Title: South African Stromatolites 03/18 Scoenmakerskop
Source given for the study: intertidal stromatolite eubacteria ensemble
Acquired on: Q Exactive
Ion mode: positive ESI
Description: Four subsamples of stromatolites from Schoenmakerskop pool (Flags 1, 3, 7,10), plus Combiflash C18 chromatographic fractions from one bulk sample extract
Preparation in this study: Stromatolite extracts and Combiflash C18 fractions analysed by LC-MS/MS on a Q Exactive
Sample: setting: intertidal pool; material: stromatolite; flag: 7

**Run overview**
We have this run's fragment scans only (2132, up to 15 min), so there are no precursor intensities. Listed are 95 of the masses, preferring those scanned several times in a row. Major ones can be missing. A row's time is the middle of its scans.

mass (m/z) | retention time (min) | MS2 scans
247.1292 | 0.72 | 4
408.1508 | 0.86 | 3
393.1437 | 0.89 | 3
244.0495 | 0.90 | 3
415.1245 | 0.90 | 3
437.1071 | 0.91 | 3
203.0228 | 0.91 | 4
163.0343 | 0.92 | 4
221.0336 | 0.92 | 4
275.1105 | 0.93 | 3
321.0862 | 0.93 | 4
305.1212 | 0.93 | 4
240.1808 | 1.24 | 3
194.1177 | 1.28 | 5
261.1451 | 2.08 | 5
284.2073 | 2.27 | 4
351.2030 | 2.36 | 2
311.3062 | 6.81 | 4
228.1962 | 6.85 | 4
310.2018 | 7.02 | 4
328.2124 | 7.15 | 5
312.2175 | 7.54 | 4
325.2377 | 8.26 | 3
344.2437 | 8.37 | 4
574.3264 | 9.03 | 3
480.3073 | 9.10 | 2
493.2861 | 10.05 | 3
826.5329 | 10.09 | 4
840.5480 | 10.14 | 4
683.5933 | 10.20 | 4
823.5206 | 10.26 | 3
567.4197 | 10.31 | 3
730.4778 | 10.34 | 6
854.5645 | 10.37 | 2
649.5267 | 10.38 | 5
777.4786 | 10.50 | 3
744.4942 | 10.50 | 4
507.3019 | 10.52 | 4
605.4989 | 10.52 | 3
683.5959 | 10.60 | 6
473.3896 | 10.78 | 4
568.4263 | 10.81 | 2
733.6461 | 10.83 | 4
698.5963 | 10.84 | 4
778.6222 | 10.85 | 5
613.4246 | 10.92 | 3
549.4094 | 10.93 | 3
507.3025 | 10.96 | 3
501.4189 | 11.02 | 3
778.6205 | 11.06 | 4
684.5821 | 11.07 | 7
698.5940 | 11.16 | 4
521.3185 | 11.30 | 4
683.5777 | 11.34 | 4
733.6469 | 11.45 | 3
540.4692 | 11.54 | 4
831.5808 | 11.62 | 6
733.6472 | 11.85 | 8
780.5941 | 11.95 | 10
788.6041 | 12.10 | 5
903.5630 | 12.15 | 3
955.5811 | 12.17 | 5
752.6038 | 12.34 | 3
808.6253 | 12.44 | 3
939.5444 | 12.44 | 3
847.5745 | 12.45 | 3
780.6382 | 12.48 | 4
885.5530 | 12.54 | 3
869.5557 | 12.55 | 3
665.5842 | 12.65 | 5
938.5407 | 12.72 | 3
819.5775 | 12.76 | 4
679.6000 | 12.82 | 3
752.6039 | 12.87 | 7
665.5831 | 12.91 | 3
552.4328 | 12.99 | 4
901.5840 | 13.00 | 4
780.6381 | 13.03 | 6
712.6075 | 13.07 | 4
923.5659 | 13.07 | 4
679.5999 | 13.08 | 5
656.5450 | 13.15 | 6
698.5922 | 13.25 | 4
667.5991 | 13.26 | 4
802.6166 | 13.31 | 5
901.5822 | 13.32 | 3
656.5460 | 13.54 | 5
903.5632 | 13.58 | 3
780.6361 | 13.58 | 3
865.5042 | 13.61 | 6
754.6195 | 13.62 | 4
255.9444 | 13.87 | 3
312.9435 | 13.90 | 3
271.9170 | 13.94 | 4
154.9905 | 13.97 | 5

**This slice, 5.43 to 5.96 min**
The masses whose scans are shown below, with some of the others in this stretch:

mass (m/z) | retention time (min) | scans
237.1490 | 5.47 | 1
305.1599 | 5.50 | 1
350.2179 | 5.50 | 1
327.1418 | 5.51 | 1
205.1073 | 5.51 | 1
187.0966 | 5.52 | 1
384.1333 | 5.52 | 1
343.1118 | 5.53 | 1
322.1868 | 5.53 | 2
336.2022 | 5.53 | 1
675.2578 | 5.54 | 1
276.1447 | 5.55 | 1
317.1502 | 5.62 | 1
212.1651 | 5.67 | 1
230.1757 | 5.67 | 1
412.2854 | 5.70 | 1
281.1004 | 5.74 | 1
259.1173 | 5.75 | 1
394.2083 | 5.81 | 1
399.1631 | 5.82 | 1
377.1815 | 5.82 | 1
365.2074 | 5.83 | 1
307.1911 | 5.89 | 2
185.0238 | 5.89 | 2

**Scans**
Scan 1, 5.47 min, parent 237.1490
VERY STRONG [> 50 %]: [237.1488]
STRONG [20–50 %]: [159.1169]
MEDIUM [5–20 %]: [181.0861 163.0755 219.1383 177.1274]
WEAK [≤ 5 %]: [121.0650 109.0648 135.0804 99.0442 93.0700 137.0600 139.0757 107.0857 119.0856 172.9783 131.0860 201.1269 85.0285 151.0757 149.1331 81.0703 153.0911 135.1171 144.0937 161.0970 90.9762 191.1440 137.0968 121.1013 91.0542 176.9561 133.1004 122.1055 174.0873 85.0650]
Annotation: The ion is C14H21O3+. Confidence 1.00.
Peak assignments: 81.0703 C6H9+; 85.0285 C4H5O2+; 85.0650 C5H9O+; 91.0542 C7H7+; 93.0700 C7H9+; 99.0442 C5H7O2+; 107.0857 C8H11+; 109.0648 C7H9O+; 119.0856 C9H11+; 121.0650 C8H9O+; 121.1013 C9H13+; 131.0860 C10H11+; 133.1004 C10H13+; 135.0804 C9H11O+; 135.1171 C10H15+; 137.0600 C8H9O2+; 137.0968 C9H13O+; 139.0757 C8H11O2+ loss of C6H10O; 149.1331 C11H17+ loss of C3H4O3; 151.0757 C9H11O2+ loss of C5H10O; 153.0911 C9H13O2+ loss of C5H8O; 159.1169 C12H15+ loss of C2H6O3; 161.0970 C11H13O+ loss of C3H8O2; 163.0755 C10H11O2+ loss of C4H10O; 177.1274 C12H17O+ loss of C2H4O2; 181.0861 C10H13O3+ loss of C4H8; 191.1440 C13H19O+ loss of CH2O2; 201.1269 C14H17O+ loss of 2 H2O; 219.1383 C14H19O2+ loss of H2O; 237.1488 precursor

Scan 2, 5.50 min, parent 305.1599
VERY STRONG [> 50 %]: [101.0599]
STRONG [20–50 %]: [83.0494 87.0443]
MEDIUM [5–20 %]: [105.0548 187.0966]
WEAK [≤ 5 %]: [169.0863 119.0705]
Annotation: Ion C14H25O7+, likely [M+H]+ of C14H24O7; structure open. Confidence 0.99.
Peak assignments: 83.0494 C5H7O+; 87.0443 C4H7O2+; 101.0599 C5H9O2+; 105.0548 C4H9O3+; 119.0705 C5H11O3+; 169.0863 C9H13O3+; 187.0966 C9H15O4+

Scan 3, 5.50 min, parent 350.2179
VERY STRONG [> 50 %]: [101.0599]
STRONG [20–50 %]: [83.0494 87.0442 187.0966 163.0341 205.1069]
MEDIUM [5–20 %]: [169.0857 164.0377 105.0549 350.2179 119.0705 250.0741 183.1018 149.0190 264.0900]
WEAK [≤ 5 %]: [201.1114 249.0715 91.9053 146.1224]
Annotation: Ion C16H32NO7+, likely [M+NH4]+ of C16H28O7; structure open. Confidence 0.93.
Peak assignments: 83.0494 C5H7O+; 87.0442 C4H7O2+; 101.0599 C5H9O2+; 105.0549 C4H9O3+; 119.0705 C5H11O3+; 169.0857 C9H13O3+; 183.1018 C10H15O3+; 187.0966 C9H15O4+; 201.1114 C10H17O4+; 205.1069 C9H17O5+; 350.2179 precursor

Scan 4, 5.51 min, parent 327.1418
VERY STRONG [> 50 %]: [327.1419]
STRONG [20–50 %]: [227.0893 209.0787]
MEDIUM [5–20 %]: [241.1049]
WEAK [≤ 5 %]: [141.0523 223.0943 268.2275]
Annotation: Appears at about the same time as scan 2, and together they fit one molecule, C14H24O7, as [M+H]+ there and [M+Na]+ here. So this ion is probably C14H24NaO7+.
Peak assignments: 141.0523 C5H10NaO3+; 209.0787 C9H14NaO4+; 223.0943 C10H16NaO4+; 227.0893 C9H16NaO5+; 241.1049 C10H18NaO5+ loss of C4H6O2; 327.1419 precursor

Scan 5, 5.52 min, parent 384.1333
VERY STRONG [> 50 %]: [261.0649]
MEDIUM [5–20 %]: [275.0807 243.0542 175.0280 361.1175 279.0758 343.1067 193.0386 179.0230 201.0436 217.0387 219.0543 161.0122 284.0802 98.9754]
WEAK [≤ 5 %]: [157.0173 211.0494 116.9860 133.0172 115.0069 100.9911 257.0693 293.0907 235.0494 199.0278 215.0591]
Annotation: Reads as metal adduct ion. Confidence 0.78.

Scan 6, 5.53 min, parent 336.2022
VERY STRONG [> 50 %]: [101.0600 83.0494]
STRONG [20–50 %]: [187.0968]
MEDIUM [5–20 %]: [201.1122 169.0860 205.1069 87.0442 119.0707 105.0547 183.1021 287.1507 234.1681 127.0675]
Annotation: Ion C15H30NO7+, likely [M+NH4]+ of C15H26O7; structure open. Confidence 0.95.
Peak assignments: 83.0494 C5H7O+; 87.0442 C4H7O2+; 101.0600 C5H9O2+; 105.0547 C4H9O3+; 119.0707 C5H11O3+; 169.0860 C9H13O3+; 183.1021 C10H15O3+; 187.0968 C9H15O4+; 201.1122 C10H17O4+; 205.1069 C9H17O5+

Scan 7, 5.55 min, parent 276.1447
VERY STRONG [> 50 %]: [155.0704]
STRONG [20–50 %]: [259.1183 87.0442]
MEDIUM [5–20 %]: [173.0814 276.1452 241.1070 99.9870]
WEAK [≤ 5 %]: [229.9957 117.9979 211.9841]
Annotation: Tentatively 4,8,12-trimethyl-1,5,9-trioxacyclododecane-2,6,10-trione, CC1CC(=O)OC(C)CC(=O)OC(C)CC(=O)O1 or a related isomer (C12H18O6, [M+NH4]+). Confidence 0.51.
Chance of each structure for C12H18O6 [M+NH4]+: 4,8,12-trimethyl-1,5,9-trioxacyclododecane-2,6,10-trione, CC1CC(=O)OC(C)CC(=O)OC(C)CC(=O)O1 29%; 3,8,12-trimethyl-1,5,9-trioxacyclododecane-2,6,10-trione, CC1CC(=O)OCC(C)C(=O)OC(C)CC(=O)O1 6%; 3-(3-but-3-enoyloxybutanoyloxy)butanoic acid, C=CCC(=O)OC(C)CC(=O)OC(C)CC(=O)O 3%; other 62%
Peak assignments: 87.0442 C4H7O2+; 155.0704 C8H11O3+; 173.0814 C8H13O4+; 241.1070 C12H17O5+ loss of H2O + NH3; 259.1183 C12H19O6+ loss of NH3; 276.1452 precursor

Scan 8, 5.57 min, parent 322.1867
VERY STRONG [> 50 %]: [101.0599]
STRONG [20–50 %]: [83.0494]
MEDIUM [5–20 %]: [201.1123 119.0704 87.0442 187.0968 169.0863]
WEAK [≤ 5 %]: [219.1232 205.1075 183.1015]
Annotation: Elutes with scan 2, and the two masses fit one molecule, C14H24O7, as [M+H]+ there and [M+NH4]+ here. The ion is then C14H28NO7+.
Peak assignments: 83.0494 C5H7O+; 87.0442 C4H7O2+; 101.0599 C5H9O2+; 119.0704 C5H11O3+; 169.0863 C9H13O3+; 187.0968 C9H15O4+; 201.1123 C10H17O4+; 205.1075 C9H17O5+; 219.1232 C10H19O5+

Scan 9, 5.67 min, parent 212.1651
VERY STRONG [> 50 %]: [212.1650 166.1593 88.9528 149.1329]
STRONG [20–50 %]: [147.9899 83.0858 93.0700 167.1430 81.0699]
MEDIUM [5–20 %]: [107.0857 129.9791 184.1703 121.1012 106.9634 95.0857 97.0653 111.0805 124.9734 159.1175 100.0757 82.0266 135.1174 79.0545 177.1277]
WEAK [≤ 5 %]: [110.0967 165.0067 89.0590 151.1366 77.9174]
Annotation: The ion is C12H22NO2+. Confidence 1.00.
Chance of each structure: azacyclotridecane-2,13-dione, O=C1CCCCCCCCCCC(=O)N1 as [M+H]+ 16%; 12-amino-12-oxododecanoic acid, NC(=O)CCCCCCCCCCC(=O)O as [M+H-H2O]+ (in silico) 9%; other 75%
Peak assignments: 79.0545 C6H7+; 81.0699 C6H9+; 83.0858 C6H11+; 93.0700 C7H9+; 95.0857 C7H11+; 97.0653 C6H9O+; 100.0757 C5H10NO+; 107.0857 C8H11+; 110.0967 C7H12N+; 111.0805 C7H11O+; 121.1012 C9H13+ loss of C3H9NO2; 135.1174 C10H15+ loss of C2H7NO2; 149.1329 C11H17+ loss of CH5NO2; 159.1175 C12H15+ loss of 2 H2O + NH3; 166.1593 C11H20N+ loss of CH2O2; 167.1430 C11H19O+ loss of CH3NO; 177.1277 C12H17O+ loss of H2O + NH3; 184.1703 C11H22NO+ loss of CO; 212.1650 precursor

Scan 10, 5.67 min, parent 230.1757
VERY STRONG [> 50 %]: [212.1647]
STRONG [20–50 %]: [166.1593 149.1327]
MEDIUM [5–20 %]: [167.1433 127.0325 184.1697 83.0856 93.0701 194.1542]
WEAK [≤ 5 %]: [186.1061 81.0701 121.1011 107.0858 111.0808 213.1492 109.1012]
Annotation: Ion C12H24NO3+, likely [M+H]+ of C12H23NO3; structure open. Confidence 0.98. Likely class: Fatty Acyls.
Chance of each structure for C12H23NO3 [M+H]+: 12-amino-12-oxododecanoic acid, NC(=O)CCCCCCCCCCC(=O)O (in silico) 21%; other 79%
Peak assignments: 81.0701 C6H9+; 83.0856 C6H11+; 93.0701 C7H9+; 107.0858 C8H11+; 121.1011 C9H13+; 149.1327 C11H17+; 166.1593 C11H20N+ loss of CH2O2 + H2O; 167.1433 C11H19O+ loss of CH5NO2; 184.1697 C11H22NO+ loss of CH2O2; 194.1542 C12H20NO+ loss of 2 H2O; 212.1647 C12H22NO2+ loss of H2O

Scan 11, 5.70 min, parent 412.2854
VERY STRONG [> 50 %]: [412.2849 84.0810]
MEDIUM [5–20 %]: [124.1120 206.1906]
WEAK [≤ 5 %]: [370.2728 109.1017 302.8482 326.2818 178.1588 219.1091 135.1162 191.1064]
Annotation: The ion is C26H38NO3+. Confidence 1.00.
Peak assignments: 84.0810 C5H10N+; 109.1017 C8H13+; 124.1120 C8H14N+; 206.1906 C14H24N+; 370.2728 C24H36NO2+ loss of C2H2O; 412.2849 precursor

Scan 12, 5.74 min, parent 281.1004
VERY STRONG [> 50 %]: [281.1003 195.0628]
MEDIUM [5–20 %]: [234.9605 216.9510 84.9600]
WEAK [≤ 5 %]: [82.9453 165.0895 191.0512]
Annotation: The ion is C12H18NaO6+. Another ion of the same compound would help confirm this. Confidence 0.97.
Peak assignments: 165.0895 C8H14NaO2+; 195.0628 C8H12NaO4+ loss of C4H6O2; 281.1003 precursor

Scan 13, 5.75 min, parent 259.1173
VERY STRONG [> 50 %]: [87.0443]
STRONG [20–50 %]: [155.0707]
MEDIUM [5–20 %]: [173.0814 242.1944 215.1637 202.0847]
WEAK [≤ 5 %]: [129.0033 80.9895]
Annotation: The ion is C12H19O6+. Confidence 0.99.
Chance of each structure: 4,8,12-trimethyl-1,5,9-trioxacyclododecane-2,6,10-trione, CC1CC(=O)OC(C)CC(=O)OC(C)CC(=O)O1 as [M+H]+ 19%; 3R-[3R-(3R-Hydroxybutyryloxy)-butyryloxy)buteric acid, CC(O)CC(=O)OC(C)CC(=O)OC(C)CC(=O)O as [M+H-H2O]+ 8%; other 73%
Peak assignments: 87.0443 C4H7O2+; 155.0707 C8H11O3+; 173.0814 C8H13O4+ loss of C4H6O2

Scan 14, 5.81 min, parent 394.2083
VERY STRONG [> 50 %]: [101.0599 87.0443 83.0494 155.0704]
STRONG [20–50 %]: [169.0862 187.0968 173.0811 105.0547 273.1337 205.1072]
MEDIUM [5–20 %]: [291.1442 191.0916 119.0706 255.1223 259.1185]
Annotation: Ion C17H32NO9+, likely [M+NH4]+ of C17H28O9; structure open. Confidence 1.00. Likely class: Carboxylic acids and derivatives.
Chance of each structure for C17H28O9 [M+NH4]+: CCC(O)CC(=O)OC(C)CC(=O)OC(C)CC(=O)OC(C)CC(=O)O (in silico) 9%; COC(=O)CC(C)OC(=O)CC(C)OC(=O)CC(C)OC(=O)CC(C)O (in silico) 3%; other 88%
Peak assignments: 83.0494 C5H7O+; 87.0443 C4H7O2+; 101.0599 C5H9O2+; 105.0547 C4H9O3+; 119.0706 C5H11O3+; 155.0704 C8H11O3+; 169.0862 C9H13O3+; 173.0811 C8H13O4+; 187.0968 C9H15O4+; 191.0916 C8H15O5+; 205.1072 C9H17O5+; 259.1185 C12H19O6+; 273.1337 C13H21O6+; 291.1442 C13H23O7+

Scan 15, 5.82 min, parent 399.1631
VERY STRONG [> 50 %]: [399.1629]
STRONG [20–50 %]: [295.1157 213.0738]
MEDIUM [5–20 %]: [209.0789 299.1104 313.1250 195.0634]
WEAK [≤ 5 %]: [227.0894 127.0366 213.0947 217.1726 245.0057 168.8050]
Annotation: Elutes with scan 14, and together they fit one molecule, C17H28O9, as [M+NH4]+ there and [M+Na]+ here. The ion is then C17H28NaO9+.
Chance of each structure for C17H28O9 [M+Na]+: COC(=O)CC(C)OC(=O)CC(C)OC(=O)CC(C)OC(=O)CC(C)O (in silico) 20%; other 80%
Peak assignments: 127.0366 C4H8NaO3+; 195.0634 C8H12NaO4+; 209.0789 C9H14NaO4+; 213.0738 C8H14NaO5+; 227.0894 C9H16NaO5+; 295.1157 C13H20NaO6+; 299.1104 C12H20NaO7+; 313.1250 C13H22NaO7+ loss of C4H6O2; 399.1629 precursor

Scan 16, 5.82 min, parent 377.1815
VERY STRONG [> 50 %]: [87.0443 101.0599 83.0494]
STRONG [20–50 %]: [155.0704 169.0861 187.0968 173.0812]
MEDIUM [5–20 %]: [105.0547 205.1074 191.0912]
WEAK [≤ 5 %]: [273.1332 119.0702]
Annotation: Appears at about the same time as scan 14, and the two masses fit one molecule, C17H28O9, as [M+NH4]+ there and [M+H]+ here. That would make the ion C17H29O9+.
Peak assignments: 83.0494 C5H7O+; 87.0443 C4H7O2+; 101.0599 C5H9O2+; 105.0547 C4H9O3+; 119.0702 C5H11O3+; 155.0704 C8H11O3+; 169.0861 C9H13O3+; 173.0812 C8H13O4+; 187.0968 C9H15O4+; 191.0912 C8H15O5+; 205.1074 C9H17O5+; 273.1332 C13H21O6+

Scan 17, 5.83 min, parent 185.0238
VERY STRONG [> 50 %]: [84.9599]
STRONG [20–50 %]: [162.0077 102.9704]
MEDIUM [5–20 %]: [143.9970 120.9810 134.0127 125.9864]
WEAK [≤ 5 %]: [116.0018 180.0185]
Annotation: Reads as calcium adduct ion (CaC5H9N2O3+). Confidence 0.93.

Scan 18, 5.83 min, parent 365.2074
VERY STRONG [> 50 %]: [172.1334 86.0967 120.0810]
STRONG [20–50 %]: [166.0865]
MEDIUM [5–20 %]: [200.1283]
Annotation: Ion C19H29N2O5+, likely [M+H]+ of C19H28N2O5; structure open. Confidence 0.99. Likely class: Carboxylic acids and derivatives.
Peak assignments: 86.0967 C5H12N+; 120.0810 C8H10N+; 166.0865 C9H12NO2+; 172.1334 C9H18NO2+; 200.1283 C10H18NO3+

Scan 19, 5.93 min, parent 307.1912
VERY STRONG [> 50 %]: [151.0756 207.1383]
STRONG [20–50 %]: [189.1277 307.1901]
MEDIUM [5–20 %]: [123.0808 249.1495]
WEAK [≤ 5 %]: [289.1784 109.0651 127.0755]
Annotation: The ion is C18H27O4+. Confidence 0.97.
Peak assignments: 123.0808 C8H11O+; 151.0756 C9H11O2+; 189.1277 C13H17O+; 207.1383 C13H19O2+; 249.1495 C15H21O3+ loss of C3H6O; 307.1901 precursor

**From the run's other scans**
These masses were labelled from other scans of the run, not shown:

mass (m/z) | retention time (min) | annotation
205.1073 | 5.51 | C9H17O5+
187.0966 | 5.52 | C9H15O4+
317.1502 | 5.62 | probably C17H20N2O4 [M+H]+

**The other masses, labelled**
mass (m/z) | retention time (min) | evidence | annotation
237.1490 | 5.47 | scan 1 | C14H21O3+
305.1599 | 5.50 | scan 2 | probably C14H24O7 [M+H]+
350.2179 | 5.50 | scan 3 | probably C16H28O7 [M+NH4]+
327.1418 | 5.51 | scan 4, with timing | probably [M+Na]+ of the molecule that gives 305.1599 (C14H24O7)
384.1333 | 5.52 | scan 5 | probably a metal adduct ion
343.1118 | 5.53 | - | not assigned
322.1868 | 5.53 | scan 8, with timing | probably [M+NH4]+ of the molecule that gives 305.1599 (C14H24O7)
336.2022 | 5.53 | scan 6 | probably C15H26O7 [M+NH4]+
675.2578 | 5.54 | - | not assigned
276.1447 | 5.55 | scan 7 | tentatively 4,8,12-trimethyl-1,5,9-trioxacyclododecane-2,6,10-trione or an isomer, C12H18O6 [M+NH4]+
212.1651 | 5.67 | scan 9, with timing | probably [M+H-H2O]+ of the molecule that gives 230.1757 (C12H23NO3)
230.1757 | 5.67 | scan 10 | probably C12H23NO3 [M+H]+
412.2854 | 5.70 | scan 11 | C26H38NO3+
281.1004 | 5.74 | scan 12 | probably C12H18NaO6+
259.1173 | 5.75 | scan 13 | C12H19O6+
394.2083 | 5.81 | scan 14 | probably C17H28O9 [M+NH4]+
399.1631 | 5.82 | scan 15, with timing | probably [M+Na]+ of the molecule that gives 394.2083 (C17H28O9)
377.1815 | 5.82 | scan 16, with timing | probably [M+H]+ of the molecule that gives 394.2083 (C17H28O9)
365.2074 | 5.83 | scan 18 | probably C19H28N2O5 [M+H]+
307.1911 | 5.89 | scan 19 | C18H27O4+
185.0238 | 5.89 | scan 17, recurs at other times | probably a calcium adduct ion (perhaps background, or a peak's tail)

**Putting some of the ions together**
- At 5.50 min, 3 masses probably come from one molecule, C14H24O7: 305.1599 [M+H]+, 327.1418 [M+Na]+ and 322.1868 [M+NH4]+.
- At 5.67 min, 2 masses probably come from one molecule, C12H23NO3: 230.1757 [M+H]+ and 212.1651 [M+H-H2O]+.
- At 5.81 min, 3 masses probably come from one molecule, C17H28O9: 394.2083 [M+NH4]+, 377.1815 [M+H]+ and 399.1631 [M+Na]+.